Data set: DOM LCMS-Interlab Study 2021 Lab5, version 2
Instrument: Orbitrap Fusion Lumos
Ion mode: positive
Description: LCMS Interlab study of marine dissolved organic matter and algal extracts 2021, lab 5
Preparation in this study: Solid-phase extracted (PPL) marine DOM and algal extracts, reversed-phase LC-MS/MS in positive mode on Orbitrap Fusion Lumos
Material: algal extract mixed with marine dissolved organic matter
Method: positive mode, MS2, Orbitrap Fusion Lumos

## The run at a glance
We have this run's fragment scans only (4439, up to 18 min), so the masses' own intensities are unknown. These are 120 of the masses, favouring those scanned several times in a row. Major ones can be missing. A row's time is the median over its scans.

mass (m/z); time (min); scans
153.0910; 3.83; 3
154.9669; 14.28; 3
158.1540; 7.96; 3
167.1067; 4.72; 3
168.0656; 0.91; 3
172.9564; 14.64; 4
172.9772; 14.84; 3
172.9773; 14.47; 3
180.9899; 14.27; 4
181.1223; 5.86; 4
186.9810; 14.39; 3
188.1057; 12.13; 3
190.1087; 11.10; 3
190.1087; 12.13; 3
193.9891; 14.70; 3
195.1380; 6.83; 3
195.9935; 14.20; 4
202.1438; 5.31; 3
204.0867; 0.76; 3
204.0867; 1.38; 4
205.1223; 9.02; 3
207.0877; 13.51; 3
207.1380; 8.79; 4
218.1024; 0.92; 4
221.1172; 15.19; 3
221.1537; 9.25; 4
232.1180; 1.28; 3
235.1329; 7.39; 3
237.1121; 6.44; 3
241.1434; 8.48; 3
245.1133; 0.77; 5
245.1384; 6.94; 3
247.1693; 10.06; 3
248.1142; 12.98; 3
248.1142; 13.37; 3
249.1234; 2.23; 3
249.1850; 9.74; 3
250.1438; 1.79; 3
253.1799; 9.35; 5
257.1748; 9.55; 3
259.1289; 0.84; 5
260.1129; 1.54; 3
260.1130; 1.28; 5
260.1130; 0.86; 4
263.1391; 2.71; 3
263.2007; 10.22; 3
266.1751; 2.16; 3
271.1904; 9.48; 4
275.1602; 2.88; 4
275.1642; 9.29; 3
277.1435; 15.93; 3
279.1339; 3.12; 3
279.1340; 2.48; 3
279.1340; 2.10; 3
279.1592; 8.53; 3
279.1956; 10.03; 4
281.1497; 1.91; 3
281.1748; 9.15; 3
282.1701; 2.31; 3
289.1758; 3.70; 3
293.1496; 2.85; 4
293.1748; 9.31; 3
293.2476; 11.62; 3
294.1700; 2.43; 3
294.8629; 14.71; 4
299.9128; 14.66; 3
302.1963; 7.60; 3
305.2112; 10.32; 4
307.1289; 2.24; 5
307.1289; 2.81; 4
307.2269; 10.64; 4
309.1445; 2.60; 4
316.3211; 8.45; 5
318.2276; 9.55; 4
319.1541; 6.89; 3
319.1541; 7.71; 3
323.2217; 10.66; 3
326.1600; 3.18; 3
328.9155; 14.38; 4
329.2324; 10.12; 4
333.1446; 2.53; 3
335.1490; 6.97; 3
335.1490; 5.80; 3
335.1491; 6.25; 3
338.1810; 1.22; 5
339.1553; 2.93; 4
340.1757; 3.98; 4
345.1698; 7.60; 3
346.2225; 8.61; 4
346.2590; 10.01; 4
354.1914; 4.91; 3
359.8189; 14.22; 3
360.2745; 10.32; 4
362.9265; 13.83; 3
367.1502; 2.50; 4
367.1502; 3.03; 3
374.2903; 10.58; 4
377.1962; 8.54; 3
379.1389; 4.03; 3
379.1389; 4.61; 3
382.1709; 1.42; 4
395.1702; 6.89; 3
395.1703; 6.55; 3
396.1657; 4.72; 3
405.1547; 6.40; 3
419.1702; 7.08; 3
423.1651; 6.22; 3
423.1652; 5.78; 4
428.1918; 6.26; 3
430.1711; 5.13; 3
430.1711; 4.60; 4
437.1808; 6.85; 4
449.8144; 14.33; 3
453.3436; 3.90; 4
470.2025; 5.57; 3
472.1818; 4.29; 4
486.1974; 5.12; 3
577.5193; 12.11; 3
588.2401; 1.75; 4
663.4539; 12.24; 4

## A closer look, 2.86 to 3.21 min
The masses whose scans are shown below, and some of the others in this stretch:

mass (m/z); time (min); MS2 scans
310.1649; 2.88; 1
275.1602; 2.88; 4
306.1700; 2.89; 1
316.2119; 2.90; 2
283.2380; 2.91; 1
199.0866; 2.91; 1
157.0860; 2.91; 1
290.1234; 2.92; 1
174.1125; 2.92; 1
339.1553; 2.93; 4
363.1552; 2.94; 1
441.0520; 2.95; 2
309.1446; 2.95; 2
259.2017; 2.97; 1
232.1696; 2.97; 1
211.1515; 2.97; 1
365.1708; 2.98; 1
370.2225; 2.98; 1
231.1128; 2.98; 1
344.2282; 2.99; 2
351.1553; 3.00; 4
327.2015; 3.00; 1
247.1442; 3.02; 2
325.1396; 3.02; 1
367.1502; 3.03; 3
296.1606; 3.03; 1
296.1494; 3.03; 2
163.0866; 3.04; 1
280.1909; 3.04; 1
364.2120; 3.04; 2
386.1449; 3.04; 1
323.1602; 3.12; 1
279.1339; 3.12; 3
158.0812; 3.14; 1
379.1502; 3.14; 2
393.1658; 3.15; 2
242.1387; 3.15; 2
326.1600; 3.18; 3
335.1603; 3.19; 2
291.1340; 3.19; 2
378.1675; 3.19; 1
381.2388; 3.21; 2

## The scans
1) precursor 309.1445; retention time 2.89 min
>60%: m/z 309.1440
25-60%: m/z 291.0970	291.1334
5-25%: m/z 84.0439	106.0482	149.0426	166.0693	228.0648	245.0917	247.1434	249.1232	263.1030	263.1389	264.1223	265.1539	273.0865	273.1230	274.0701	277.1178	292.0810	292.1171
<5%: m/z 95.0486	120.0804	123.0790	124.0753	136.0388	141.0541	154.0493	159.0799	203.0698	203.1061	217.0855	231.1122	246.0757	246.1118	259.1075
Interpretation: Best ion formula, uncertain: C15H21N2O5+. Confidence 0.67.
Annotated peaks:
- 84.0439: C4H6NO+
- 95.0486: C6H7O+
- 120.0804: C8H10N+ (loss of C7H11NO5)
- 124.0753: C7H10NO+ (loss of C8H11NO4)
- 136.0388: C7H6NO2+ (loss of C8H15NO3)
- 141.0541: C7H9O3+ (loss of C8H12N2O2)
- 154.0493: C7H8NO3+ (loss of C8H13NO2)
- 159.0799: C11H11O+ (loss of C4H10N2O4)
- 203.0698: C12H11O3+ (loss of C3H10N2O2)
- 203.1061: C13H15O2+ (loss of C2H6N2O3)
- 217.0855: C13H13O3+ (loss of C2H8N2O2)
- 228.0648: C13H10NO3+
- 231.1122: C13H15N2O2+ (loss of C2H6O3)
- 245.0917: C13H13N2O3+
- 246.0757: C13H12NO4+
- 246.1118: C14H16NO3+ (loss of CH5NO2)
- 247.1434: C14H19N2O2+ (loss of CH2O3)
- 249.1232: C13H17N2O3+ (loss of C2H4O2)
- 259.1075: C14H15N2O3+
- 263.1030: C13H15N2O4+ (loss of C2H6O)
- 263.1389: C14H19N2O3+ (loss of CH2O2)
- 264.1223: C14H18NO4+ (loss of CH3NO)
- 265.1539: C14H21N2O3+ (loss of CO2)
- 273.1230: C15H17N2O3+ (loss of 2 H2O)
- 277.1178: C14H17N2O4+ (loss of CH4O)
- 291.1334: C15H19N2O4+ (loss of H2O)
- 292.1171: C15H18NO5+ (loss of NH3)
- 309.1440: C15H21N2O5+ (precursor)

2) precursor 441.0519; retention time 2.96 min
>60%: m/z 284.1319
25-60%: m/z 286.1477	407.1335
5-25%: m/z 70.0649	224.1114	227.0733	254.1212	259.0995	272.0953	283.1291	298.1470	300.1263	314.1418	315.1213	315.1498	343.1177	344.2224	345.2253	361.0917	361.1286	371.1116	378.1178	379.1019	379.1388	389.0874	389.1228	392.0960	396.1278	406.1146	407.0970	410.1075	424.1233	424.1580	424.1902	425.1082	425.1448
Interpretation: Reads as calcium adduct ion (CaC17H21O9S+). Confidence 0.53.

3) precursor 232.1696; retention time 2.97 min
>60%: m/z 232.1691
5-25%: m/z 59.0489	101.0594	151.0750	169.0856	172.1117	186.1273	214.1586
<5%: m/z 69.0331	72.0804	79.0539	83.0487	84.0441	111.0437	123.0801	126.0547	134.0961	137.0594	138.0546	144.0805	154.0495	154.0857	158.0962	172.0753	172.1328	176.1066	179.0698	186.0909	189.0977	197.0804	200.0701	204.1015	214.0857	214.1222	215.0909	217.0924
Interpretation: Likely formula C15H21NO ([M+H]+, ion C15H22NO+).

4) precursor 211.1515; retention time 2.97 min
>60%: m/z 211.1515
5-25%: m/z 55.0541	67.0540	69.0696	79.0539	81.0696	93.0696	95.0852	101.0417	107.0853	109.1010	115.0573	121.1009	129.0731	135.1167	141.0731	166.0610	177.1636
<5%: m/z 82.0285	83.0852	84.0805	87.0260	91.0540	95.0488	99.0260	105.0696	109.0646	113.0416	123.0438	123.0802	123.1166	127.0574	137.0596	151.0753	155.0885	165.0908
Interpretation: Losses from the precursor: H2S to 177.1636, C4H8 to 155.0885. By mass alone: 135.1167 C10H15+, 123.1166 C9H15+, 121.1009 C9H13+, 109.1010 C8H13+, 107.0853 C8H11+, 95.0852 C7H11+, 93.0696 C7H9+, 84.0805 C5H10N+, 83.0852 C6H11+, 81.0696 C6H9+, 79.0539 C6H7+, 69.0696 C5H9+, 67.0540 C5H7+, 55.0541 C4H7+. Formula: undetermined. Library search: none.

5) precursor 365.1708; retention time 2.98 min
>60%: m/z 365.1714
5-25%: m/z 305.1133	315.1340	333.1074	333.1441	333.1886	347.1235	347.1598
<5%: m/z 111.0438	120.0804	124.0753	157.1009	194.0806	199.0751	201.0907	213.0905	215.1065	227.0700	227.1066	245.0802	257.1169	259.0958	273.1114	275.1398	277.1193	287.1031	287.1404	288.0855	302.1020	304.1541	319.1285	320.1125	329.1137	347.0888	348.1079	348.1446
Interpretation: Ion formula C18H25N2O6+; adduct and structure open. This scan alone may not settle the call. Confidence 0.90.
Annotated peaks:
- 111.0438: C6H7O2+
- 120.0804: C8H10N+
- 124.0753: C7H10NO+
- 157.1009: C12H13+
- 194.0806: C10H12NO3+ (loss of C8H13NO3)
- 199.0751: C13H11O2+ (loss of C5H14N2O4)
- 201.0907: C13H13O2+ (loss of C5H12N2O4)
- 213.0905: C14H13O2+ (loss of C4H12N2O4)
- 215.1065: C14H15O2+ (loss of C4H10N2O4)
- 227.1066: C15H15O2+ (loss of C3H10N2O4)
- 245.0802: C14H13O4+ (loss of C4H12N2O2)
- 257.1169: C16H17O3+ (loss of C2H8N2O3)
- 259.0958: C15H15O4+ (loss of C3H10N2O2)
- 273.1114: C16H17O4+ (loss of C2H8N2O2)
- 288.0855: C15H14NO5+
- 302.1020: C16H16NO5+
- 304.1541: C17H22NO4+ (loss of CH3NO2)
- 305.1133: C15H17N2O5+ (loss of C3H8O)
- 315.1340: C17H19N2O4+
- 319.1285: C16H19N2O5+ (loss of C2H6O)
- 320.1125: C16H18NO6+ (loss of C2H7N)
- 333.1441: C17H21N2O5+ (loss of CH4O)
- 347.1598: C18H23N2O5+ (loss of H2O)
- 365.1714: C18H25N2O6+ (precursor)

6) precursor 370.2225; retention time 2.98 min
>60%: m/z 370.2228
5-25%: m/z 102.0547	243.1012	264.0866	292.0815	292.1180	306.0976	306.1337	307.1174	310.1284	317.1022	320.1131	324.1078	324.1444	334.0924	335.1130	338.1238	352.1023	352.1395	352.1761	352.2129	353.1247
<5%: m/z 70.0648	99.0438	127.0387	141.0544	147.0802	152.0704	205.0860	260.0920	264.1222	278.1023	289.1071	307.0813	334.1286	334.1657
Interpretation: Best ion formula, uncertain: C19H32NO6+. The call may need more than this one scan.

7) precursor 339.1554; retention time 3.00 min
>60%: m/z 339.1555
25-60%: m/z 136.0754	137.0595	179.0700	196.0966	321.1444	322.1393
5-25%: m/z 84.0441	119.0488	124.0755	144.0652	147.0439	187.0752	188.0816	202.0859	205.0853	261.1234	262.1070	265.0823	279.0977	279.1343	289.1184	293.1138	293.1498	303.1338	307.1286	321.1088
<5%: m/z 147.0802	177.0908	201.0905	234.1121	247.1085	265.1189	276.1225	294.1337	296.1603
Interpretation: Tentatively COC(=O)C(N)CCC(=O)NC(Cc1ccc(O)cc1)C(=O)OC or a related isomer (C16H22N2O6, [M+H]+). Confidence 0.52. Class: Carboxylic acids and derivatives.
Candidates for C16H22N2O6 [M+H]+, with the chance of each:
- COC(=O)C(N)CCC(=O)NC(Cc1ccc(O)cc1)C(=O)OC (0.27)
- none of these (0.73)
Annotated peaks:
- 84.0441: C4H6NO+
- 119.0488: C8H7O+
- 124.0755: C7H10NO+
- 136.0754: C8H10NO+
- 137.0595: C8H9O2+
- 144.0652: C6H10NO3+ (loss of C10H13NO3)
- 147.0439: C9H7O2+ (loss of C7H16N2O4)
- 147.0802: C10H11O+ (loss of C6H12N2O5)
- 177.0908: C11H13O2+ (loss of C5H10N2O4)
- 179.0700: C10H11O3+ (loss of C6H12N2O3)
- 187.0752: C12H11O2+ (loss of C4H12N2O4)
- 196.0966: C10H14NO3+ (loss of C6H9NO3)
- 201.0905: C13H13O2+ (loss of C3H10N2O4)
- 202.0859: C12H12NO2+ (loss of C4H11NO4)
- 205.0853: C12H13O3+ (loss of C4H10N2O3)
- 234.1121: C13H16NO3+ (loss of C3H7NO3)
- 261.1234: C14H17N2O3+ (loss of C2H6O3)
- 262.1070: C14H16NO4+ (loss of C2H7NO2)
- 276.1225: C15H18NO4+ (loss of CH5NO2)
- 279.0977: C13H15N2O5+ (loss of C3H8O)
- 289.1184: C15H17N2O4+
- 293.1498: C15H21N2O4+ (loss of CH2O2)
- 294.1337: C15H20NO5+ (loss of CH3NO)
- 303.1338: C16H19N2O4+ (loss of 2 H2O)
- 307.1286: C15H19N2O5+ (loss of CH4O)
- 321.1444: C16H21N2O5+ (loss of H2O)
- 339.1555: C16H23N2O6+ (precursor)

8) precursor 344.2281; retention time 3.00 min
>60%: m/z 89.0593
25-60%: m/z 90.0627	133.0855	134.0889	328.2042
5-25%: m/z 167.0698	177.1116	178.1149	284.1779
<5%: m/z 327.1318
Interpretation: Likely heptaethylene glycol, OCCOCCOCCOCCOCCOCCOCCO (C14H30O8, [M+NH4]+). Confidence 0.81. Class: Organooxygen compounds.
Candidates for C14H30O8 [M+NH4]+, with the chance of each:
- heptaethylene glycol, OCCOCCOCCOCCOCCOCCOCCO (0.81)
- none of these (0.19)
Annotated peaks:
- 89.0593: C4H9O2+
- 133.0855: C6H13O3+
- 167.0698: C9H11O3+
- 177.1116: C8H17O4+

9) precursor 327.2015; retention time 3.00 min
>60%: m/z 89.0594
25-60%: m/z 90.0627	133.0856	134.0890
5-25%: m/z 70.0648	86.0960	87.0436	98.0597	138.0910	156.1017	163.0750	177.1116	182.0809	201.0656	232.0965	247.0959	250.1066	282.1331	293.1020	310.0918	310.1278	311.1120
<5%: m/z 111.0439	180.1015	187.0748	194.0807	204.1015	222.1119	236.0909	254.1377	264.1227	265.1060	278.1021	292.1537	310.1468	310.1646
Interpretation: Appears at about the same time as scan 8, and the two masses fit one molecule, C14H30O8, as [M+NH4]+ there and [M+H]+ here. Tentatively heptaethylene glycol, OCCOCCOCCOCCOCCOCCOCCO (C14H30O8, [M+H]+). Confidence 0.69. Class: Organooxygen compounds.
Candidates for C14H30O8 [M+H]+, with the chance of each:
- heptaethylene glycol, OCCOCCOCCOCCOCCOCCOCCO (0.69)
- none of these (0.31)
Annotated peaks:
- 87.0436: C4H7O2+
- 89.0594: C4H9O2+
- 111.0439: C6H7O2+
- 133.0856: C6H13O3+ (loss of C8H18O5)
- 163.0750: C10H11O2+
- 177.1116: C8H17O4+ (loss of C6H14O4)

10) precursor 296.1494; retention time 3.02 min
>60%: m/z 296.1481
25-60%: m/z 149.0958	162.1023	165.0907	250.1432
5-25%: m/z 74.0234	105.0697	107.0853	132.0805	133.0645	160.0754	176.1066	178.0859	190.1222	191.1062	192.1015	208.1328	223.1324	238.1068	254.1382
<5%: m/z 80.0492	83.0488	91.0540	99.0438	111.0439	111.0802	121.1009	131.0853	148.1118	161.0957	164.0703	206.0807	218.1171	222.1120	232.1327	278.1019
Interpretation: Likely formula C15H21NO5 ([M+H]+, ion C15H22NO5+). Confidence 0.87.
Annotated peaks:
- 74.0234: C2H4NO2+
- 80.0492: C5H6N+
- 83.0488: C5H7O+
- 91.0540: C7H7+
- 99.0438: C5H7O2+ (loss of C10H15NO3)
- 105.0697: C8H9+ (loss of C7H13NO5)
- 107.0853: C8H11+ (loss of C7H11NO5)
- 111.0439: C6H7O2+ (loss of C9H15NO3)
- 111.0802: C7H11O+ (loss of C8H11NO4)
- 121.1009: C9H13+ (loss of C6H9NO5)
- 131.0853: C10H11+ (loss of C5H11NO5)
- 132.0805: C9H10N+ (loss of C6H12O5)
- 133.0645: C9H9O+ (loss of C6H13NO4)
- 148.1118: C10H14N+ (loss of C5H8O5)
- 149.0958: C10H13O+ (loss of C5H9NO4)
- 160.0754: C10H10NO+ (loss of C5H12O4)
- 161.0957: C11H13O+ (loss of C4H9NO4)
- 164.0703: C9H10NO2+ (loss of C6H12O3)
- 165.0907: C10H13O2+ (loss of C5H9NO3)
- 176.1066: C11H14NO+ (loss of C4H8O4)
- 178.0859: C10H12NO2+ (loss of C5H10O3)
- 190.1222: C12H16NO+ (loss of C3H6O4)
- 191.1062: C12H15O2+ (loss of C3H7NO3)
- 192.1015: C11H14NO2+ (loss of C4H8O3)
- 206.0807: C11H12NO3+ (loss of C4H10O2)
- 208.1328: C12H18NO2+ (loss of C3H4O3)
- 218.1171: C13H16NO2+ (loss of C2H6O3)
- 222.1120: C12H16NO3+ (loss of C3H6O2)
- 223.1324: C13H19O3+ (loss of C2H3NO2)
- 232.1327: C14H18NO2+ (loss of CH2O2 + H2O)
- 238.1068: C12H16NO4+ (loss of C3H6O)
- 250.1432: C14H20NO3+ (loss of CH2O2)
- 254.1382: C13H20NO4+ (loss of C2H2O)
- 296.1481: C15H22NO5+ (precursor)

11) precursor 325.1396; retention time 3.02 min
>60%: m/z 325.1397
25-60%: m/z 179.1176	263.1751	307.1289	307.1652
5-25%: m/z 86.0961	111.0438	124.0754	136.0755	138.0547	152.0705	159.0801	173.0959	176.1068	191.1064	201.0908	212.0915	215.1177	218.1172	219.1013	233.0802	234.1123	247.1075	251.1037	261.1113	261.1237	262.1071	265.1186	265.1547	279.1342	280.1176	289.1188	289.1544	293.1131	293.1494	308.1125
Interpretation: Ion formula C15H21N2O6+; adduct and structure open. This scan alone may not settle the call. Confidence 0.93.
Annotated peaks:
- 86.0961: C5H12N+
- 111.0438: C6H7O2+
- 124.0754: C7H10NO+
- 136.0755: C8H10NO+ (loss of C7H11NO5)
- 138.0547: C7H8NO2+ (loss of C8H13NO4)
- 152.0705: C8H10NO2+ (loss of C7H11NO4)
- 159.0801: C11H11O+ (loss of C4H10N2O5)
- 173.0959: C12H13O+ (loss of C3H8N2O5)
- 176.1068: C11H14NO+ (loss of C4H7NO5)
- 179.1176: C10H15N2O+ (loss of C5H6O5)
- 191.1064: C12H15O2+ (loss of C3H6N2O4)
- 201.0908: C13H13O2+ (loss of C2H8N2O4)
- 212.0915: C10H14NO4+ (loss of C5H7NO2)
- 215.1177: C13H15N2O+ (loss of C2H6O5)
- 218.1172: C13H16NO2+ (loss of C2H5NO4)
- 219.1013: C13H15O3+ (loss of C2H6N2O3)
- 233.0802: C13H13O4+ (loss of C2H8N2O2)
- 234.1123: C13H16NO3+ (loss of C2H5NO3)
- 247.1075: C13H15N2O3+ (loss of C2H6O3)
- 261.1237: C14H17N2O3+ (loss of CH2O2 + H2O)
- 262.1071: C14H16NO4+ (loss of CH5NO2)
- 265.1186: C13H17N2O4+ (loss of C2H4O2)
- 279.1342: C14H19N2O4+ (loss of CH2O2)
- 280.1176: C14H18NO5+ (loss of CH3NO)
- 293.1131: C14H17N2O5+ (loss of CH4O)
- 307.1289: C15H19N2O5+ (loss of H2O)
- 308.1125: C15H18NO6+ (loss of NH3)
- 325.1397: C15H21N2O6+ (precursor)

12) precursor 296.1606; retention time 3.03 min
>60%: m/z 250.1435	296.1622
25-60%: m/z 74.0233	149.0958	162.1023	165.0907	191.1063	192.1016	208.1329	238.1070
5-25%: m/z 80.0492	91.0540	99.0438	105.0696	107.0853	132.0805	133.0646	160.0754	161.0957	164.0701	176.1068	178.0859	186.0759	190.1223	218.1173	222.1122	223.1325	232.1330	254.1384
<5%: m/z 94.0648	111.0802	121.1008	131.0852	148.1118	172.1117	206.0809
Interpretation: Candidate ion formulas, none certain: C14H22N3O4+, score 0.82. The first would be C14H21N3O4 as [M+H]+. Assuming C14H22N3O4+: peaks explained: 254.1384 C13H20NO4+, 238.1070 C12H16NO4+, 223.1325 C13H19O3+, 222.1122 C12H16NO3+, 218.1173 C13H16NO2+, 208.1329 C12H18NO2+, 206.0809 C11H12NO3+, 192.1016 C11H14NO2+, 191.1063 C12H15O2+, 190.1223 C12H16NO+, 186.0759 C8H12NO4+, 178.0859 C10H12NO2+, 176.1068 C11H14NO+, 172.1117 C12H14N+, 165.0907 C10H13O2+, 164.0701 C9H10NO2+, 162.1023 C9H12N3+, 161.0957 C11H13O+, 160.0754 C10H10NO+, 149.0958 C10H13O+, 148.1118 C10H14N+, 133.0646 C9H9O+, 132.0805 C9H10N+, 131.0852 C10H11+, 121.1008 C9H13+, 111.0802 C7H11O+, 107.0853 C8H11+, 105.0696 C8H9+, 99.0438 C5H7O2+, 94.0648 C6H8N+, 91.0540 C7H7+, 80.0492 C5H6N+, 74.0233 C2H4NO2+. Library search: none.

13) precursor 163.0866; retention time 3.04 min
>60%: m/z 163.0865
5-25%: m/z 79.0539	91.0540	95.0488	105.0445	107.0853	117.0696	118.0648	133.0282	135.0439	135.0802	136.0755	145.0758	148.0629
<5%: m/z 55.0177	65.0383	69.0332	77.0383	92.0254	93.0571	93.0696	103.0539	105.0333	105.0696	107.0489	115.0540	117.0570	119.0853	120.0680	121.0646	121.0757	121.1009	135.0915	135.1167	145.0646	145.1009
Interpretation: Likely formula C9H10N2O ([M+H]+, ion C9H11N2O+). Confidence 0.86.
Annotated peaks:
- 55.0177: C3H3O+ (loss of C6H8N2)
- 65.0383: C5H5+ (loss of C4H6N2O)
- 69.0332: C4H5O+ (loss of C5H6N2)
- 77.0383: C6H5+ (loss of C3H6N2O)
- 79.0539: C6H7+ (loss of C3H4N2O)
- 91.0540: C7H7+ (loss of C2H4N2O)
- 93.0696: C7H9+ (loss of C2H2N2O)
- 95.0488: C6H7O+ (loss of C3H4N2)
- 103.0539: C8H7+ (loss of CH4N2O)
- 105.0333: C7H5O+ (loss of C2H6N2)
- 105.0445: C6H5N2+ (loss of C3H6O)
- 105.0696: C8H9+ (loss of CH2N2O)
- 107.0489: C7H7O+ (loss of C2H4N2)
- 107.0853: C8H11+ (loss of CN2O)
- 118.0648: C8H8N+ (loss of CH3NO)
- 121.0646: C8H9O+ (loss of CH2N2)
- 121.0757: C7H9N2+ (loss of C2H2O)
- 135.0915: C8H11N2+ (loss of CO)
- 136.0755: C8H10NO+ (loss of HCN)
- 145.0758: C9H9N2+ (loss of H2O)
- 148.0629: C8H8N2O+•
- 163.0865: C9H11N2O+ (precursor)

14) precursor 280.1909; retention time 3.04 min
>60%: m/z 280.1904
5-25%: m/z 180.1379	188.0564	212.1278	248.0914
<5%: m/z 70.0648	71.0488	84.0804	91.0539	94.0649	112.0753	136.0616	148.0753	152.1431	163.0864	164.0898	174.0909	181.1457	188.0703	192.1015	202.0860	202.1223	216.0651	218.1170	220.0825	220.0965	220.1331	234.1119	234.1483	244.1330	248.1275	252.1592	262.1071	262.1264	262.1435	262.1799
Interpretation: Best ion formula, uncertain: C16H26NO3+. This scan alone may not settle the call. Confidence 0.79.
Annotated peaks:
- 70.0648: C4H8N+
- 71.0488: C4H7O+
- 84.0804: C5H10N+ (loss of C11H16O3)
- 91.0539: C7H7+ (loss of C9H19NO3)
- 94.0649: C6H8N+ (loss of C10H18O3)
- 112.0753: C6H10NO+ (loss of C10H16O2)
- 148.0753: C9H10NO+ (loss of C7H16O2)
- 152.1431: C10H18N+ (loss of C6H8O3)
- 180.1379: C11H18NO+ (loss of C5H8O2)
- 192.1015: C11H14NO2+ (loss of C5H12O)
- 202.1223: C13H16NO+
- 212.1278: C11H18NO3+ (loss of C5H8)
- 218.1170: C13H16NO2+
- 220.1331: C13H18NO2+ (loss of C3H8O)
- 234.1483: C14H20NO2+ (loss of C2H6O)
- 252.1592: C14H22NO3+ (loss of C2H4)
- 262.1799: C16H24NO2+ (loss of H2O)
- 280.1904: C16H26NO3+ (precursor)

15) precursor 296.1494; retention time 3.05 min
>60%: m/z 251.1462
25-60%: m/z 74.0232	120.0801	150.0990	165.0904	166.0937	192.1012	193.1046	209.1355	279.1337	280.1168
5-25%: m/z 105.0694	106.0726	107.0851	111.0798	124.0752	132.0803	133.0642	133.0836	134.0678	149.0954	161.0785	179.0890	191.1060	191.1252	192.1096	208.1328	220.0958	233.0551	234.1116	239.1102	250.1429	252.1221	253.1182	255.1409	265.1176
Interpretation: Ion formula C15H22NO5+; adduct and structure open. This scan alone may not settle the call. Much of the strong signal is not assigned to this ion.

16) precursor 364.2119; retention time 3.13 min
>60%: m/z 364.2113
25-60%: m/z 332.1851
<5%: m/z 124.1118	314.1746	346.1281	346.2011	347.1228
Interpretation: Likely formula C20H29NO5 ([M+H]+, ion C20H30NO5+). Confidence 0.83.
Annotated peaks:
- 124.1118: C8H14N+
- 314.1746: C19H24NO3+
- 332.1851: C19H26NO4+ (loss of CH4O)
- 346.2011: C20H28NO4+ (loss of H2O)
- 364.2113: C20H30NO5+ (precursor)

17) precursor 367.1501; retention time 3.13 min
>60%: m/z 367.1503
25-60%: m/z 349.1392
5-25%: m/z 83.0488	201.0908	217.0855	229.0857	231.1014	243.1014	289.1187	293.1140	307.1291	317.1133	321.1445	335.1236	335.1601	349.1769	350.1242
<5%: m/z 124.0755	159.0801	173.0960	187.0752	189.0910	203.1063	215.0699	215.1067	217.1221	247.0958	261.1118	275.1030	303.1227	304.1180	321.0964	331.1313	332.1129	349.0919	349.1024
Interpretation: Likely formula C17H22N2O7 ([M+H]+, ion C17H23N2O7+). Confidence 0.76.
Annotated peaks:
- 83.0488: C5H7O+
- 124.0755: C7H10NO+
- 159.0801: C11H11O+
- 173.0960: C12H13O+ (loss of C5H10N2O6)
- 187.0752: C12H11O2+ (loss of C5H12N2O5)
- 189.0910: C12H13O2+ (loss of C5H10N2O5)
- 201.0908: C13H13O2+ (loss of C4H10N2O5)
- 203.1063: C13H15O2+ (loss of C4H8N2O5)
- 215.0699: C13H11O3+ (loss of C4H12N2O4)
- 215.1067: C14H15O2+ (loss of C3H8N2O5)
- 217.0855: C13H13O3+ (loss of C4H10N2O4)
- 217.1221: C14H17O2+ (loss of C3H6N2O5)
- 229.0857: C14H13O3+ (loss of C3H10N2O4)
- 231.1014: C14H15O3+ (loss of C3H8N2O4)
- 243.1014: C15H15O3+ (loss of C2H8N2O4)
- 247.0958: C14H15O4+ (loss of C3H8N2O3)
- 261.1118: C15H17O4+ (loss of C2H6N2O3)
- 304.1180: C16H18NO5+ (loss of CH5NO2)
- 317.1133: C16H17N2O5+
- 321.0964: C16H17O7+ (loss of CH6N2)
- 321.1445: C16H21N2O5+ (loss of CH2O2)
- 332.1129: C17H18NO6+ (loss of H2O + NH3)
- 335.1236: C16H19N2O6+ (loss of CH4O)
- 349.1392: C17H21N2O6+ (loss of H2O)
- 367.1503: C17H23N2O7+ (precursor)

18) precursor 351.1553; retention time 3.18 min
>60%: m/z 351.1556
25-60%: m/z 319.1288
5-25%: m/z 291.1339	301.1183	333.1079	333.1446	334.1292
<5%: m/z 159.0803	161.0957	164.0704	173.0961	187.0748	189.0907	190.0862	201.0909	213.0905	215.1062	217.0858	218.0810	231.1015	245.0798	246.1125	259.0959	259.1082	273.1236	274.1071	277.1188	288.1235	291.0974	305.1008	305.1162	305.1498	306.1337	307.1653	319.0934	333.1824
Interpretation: Ion formula C17H23N2O6+; adduct and structure open. This scan alone may not settle the call. Confidence 0.96.
Annotated peaks:
- 159.0803: C11H11O+ (loss of C6H12N2O5)
- 161.0957: C11H13O+ (loss of C6H10N2O5)
- 164.0704: C9H10NO2+ (loss of C8H13NO4)
- 173.0961: C12H13O+ (loss of C5H10N2O5)
- 187.0748: C12H11O2+ (loss of C5H12N2O4)
- 189.0907: C12H13O2+ (loss of C5H10N2O4)
- 190.0862: C11H12NO2+ (loss of C6H11NO4)
- 201.0909: C13H13O2+ (loss of C4H10N2O4)
- 213.0905: C14H13O2+ (loss of C3H10N2O4)
- 215.1062: C14H15O2+ (loss of C3H8N2O4)
- 217.0858: C13H13O3+ (loss of C4H10N2O3)
- 218.0810: C12H12NO3+ (loss of C5H11NO3)
- 231.1015: C14H15O3+ (loss of C3H8N2O3)
- 245.0798: C14H13O4+ (loss of C3H10N2O2)
- 246.1125: C14H16NO3+ (loss of C3H7NO3)
- 259.0959: C15H15O4+ (loss of C2H8N2O2)
- 273.1236: C15H17N2O3+ (loss of C2H6O3)
- 274.1071: C15H16NO4+ (loss of C2H7NO2)
- 291.0974: C14H15N2O5+ (loss of C3H8O)
- 291.1339: C15H19N2O4+ (loss of C2H4O2)
- 301.1183: C16H17N2O4+
- 305.1008: C16H17O6+ (loss of CH6N2)
- 305.1498: C16H21N2O4+ (loss of CH2O2)
- 306.1337: C16H20NO5+ (loss of CH3NO)
- 307.1653: C16H23N2O4+ (loss of CO2)
- 319.1288: C16H19N2O5+ (loss of CH4O)
- 333.1446: C17H21N2O5+ (loss of H2O)
- 351.1556: C17H23N2O6+ (precursor)

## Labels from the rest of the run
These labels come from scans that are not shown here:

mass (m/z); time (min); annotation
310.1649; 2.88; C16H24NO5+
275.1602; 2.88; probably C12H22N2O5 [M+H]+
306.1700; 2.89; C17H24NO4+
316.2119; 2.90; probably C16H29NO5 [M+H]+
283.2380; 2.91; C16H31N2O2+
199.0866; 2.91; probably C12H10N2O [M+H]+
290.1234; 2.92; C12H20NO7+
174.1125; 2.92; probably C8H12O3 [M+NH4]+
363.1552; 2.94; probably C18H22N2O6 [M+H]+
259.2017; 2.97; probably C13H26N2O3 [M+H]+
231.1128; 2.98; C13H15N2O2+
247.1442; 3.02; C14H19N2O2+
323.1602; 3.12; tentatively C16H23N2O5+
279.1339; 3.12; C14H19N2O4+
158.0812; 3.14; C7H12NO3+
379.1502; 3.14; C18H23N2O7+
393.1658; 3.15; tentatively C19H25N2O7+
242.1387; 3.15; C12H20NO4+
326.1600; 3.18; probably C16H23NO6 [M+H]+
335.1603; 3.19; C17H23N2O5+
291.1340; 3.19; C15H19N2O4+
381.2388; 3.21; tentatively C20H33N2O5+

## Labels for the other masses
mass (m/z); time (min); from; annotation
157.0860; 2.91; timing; probably [M+H]+ of the molecule that gives 174.1125 (C8H12O3)
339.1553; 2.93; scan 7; tentatively COC(=O)C(N)CCC(=O)NC(Cc1ccc(O)cc1)C(=O)OC or an isomer, C16H22N2O6 [M+H]+
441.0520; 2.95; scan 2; probably a calcium adduct ion
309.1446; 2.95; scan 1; tentatively C15H21N2O5+
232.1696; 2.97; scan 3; probably C15H21NO [M+H]+
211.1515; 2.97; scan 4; unknown
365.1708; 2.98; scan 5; probably C18H25N2O6+
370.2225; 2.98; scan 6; tentatively C19H32NO6+
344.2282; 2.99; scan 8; likely heptaethylene glycol, C14H30O8 [M+NH4]+, usually a lab contaminant
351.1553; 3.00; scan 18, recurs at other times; probably C17H23N2O6+ (perhaps background, or a peak's tail)
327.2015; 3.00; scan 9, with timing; probably [M+H]+ of the molecule that gives 344.2282 (likely heptaethylene glycol), usually a lab contaminant
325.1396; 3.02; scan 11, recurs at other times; probably C15H21N2O6+ (perhaps background, or a peak's tail)
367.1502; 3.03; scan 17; probably C17H22N2O7 [M+H]+
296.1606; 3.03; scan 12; unknown
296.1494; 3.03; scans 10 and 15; probably C15H21NO5 [M+H]+
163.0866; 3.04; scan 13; probably C9H10N2O [M+H]+
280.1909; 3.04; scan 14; tentatively C16H26NO3+
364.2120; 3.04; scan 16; probably C20H29NO5 [M+H]+
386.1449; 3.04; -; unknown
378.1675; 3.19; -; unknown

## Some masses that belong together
- At 2.92 min, 2 masses probably come from one molecule, C8H12O3: 174.1125 [M+NH4]+ and 157.0860 [M+H]+.
- At 2.99 min, 2 masses probably come from one molecule, likely heptaethylene glycol (C14H30O8), usually a lab contaminant: 344.2282 [M+NH4]+ and 327.2015 [M+H]+.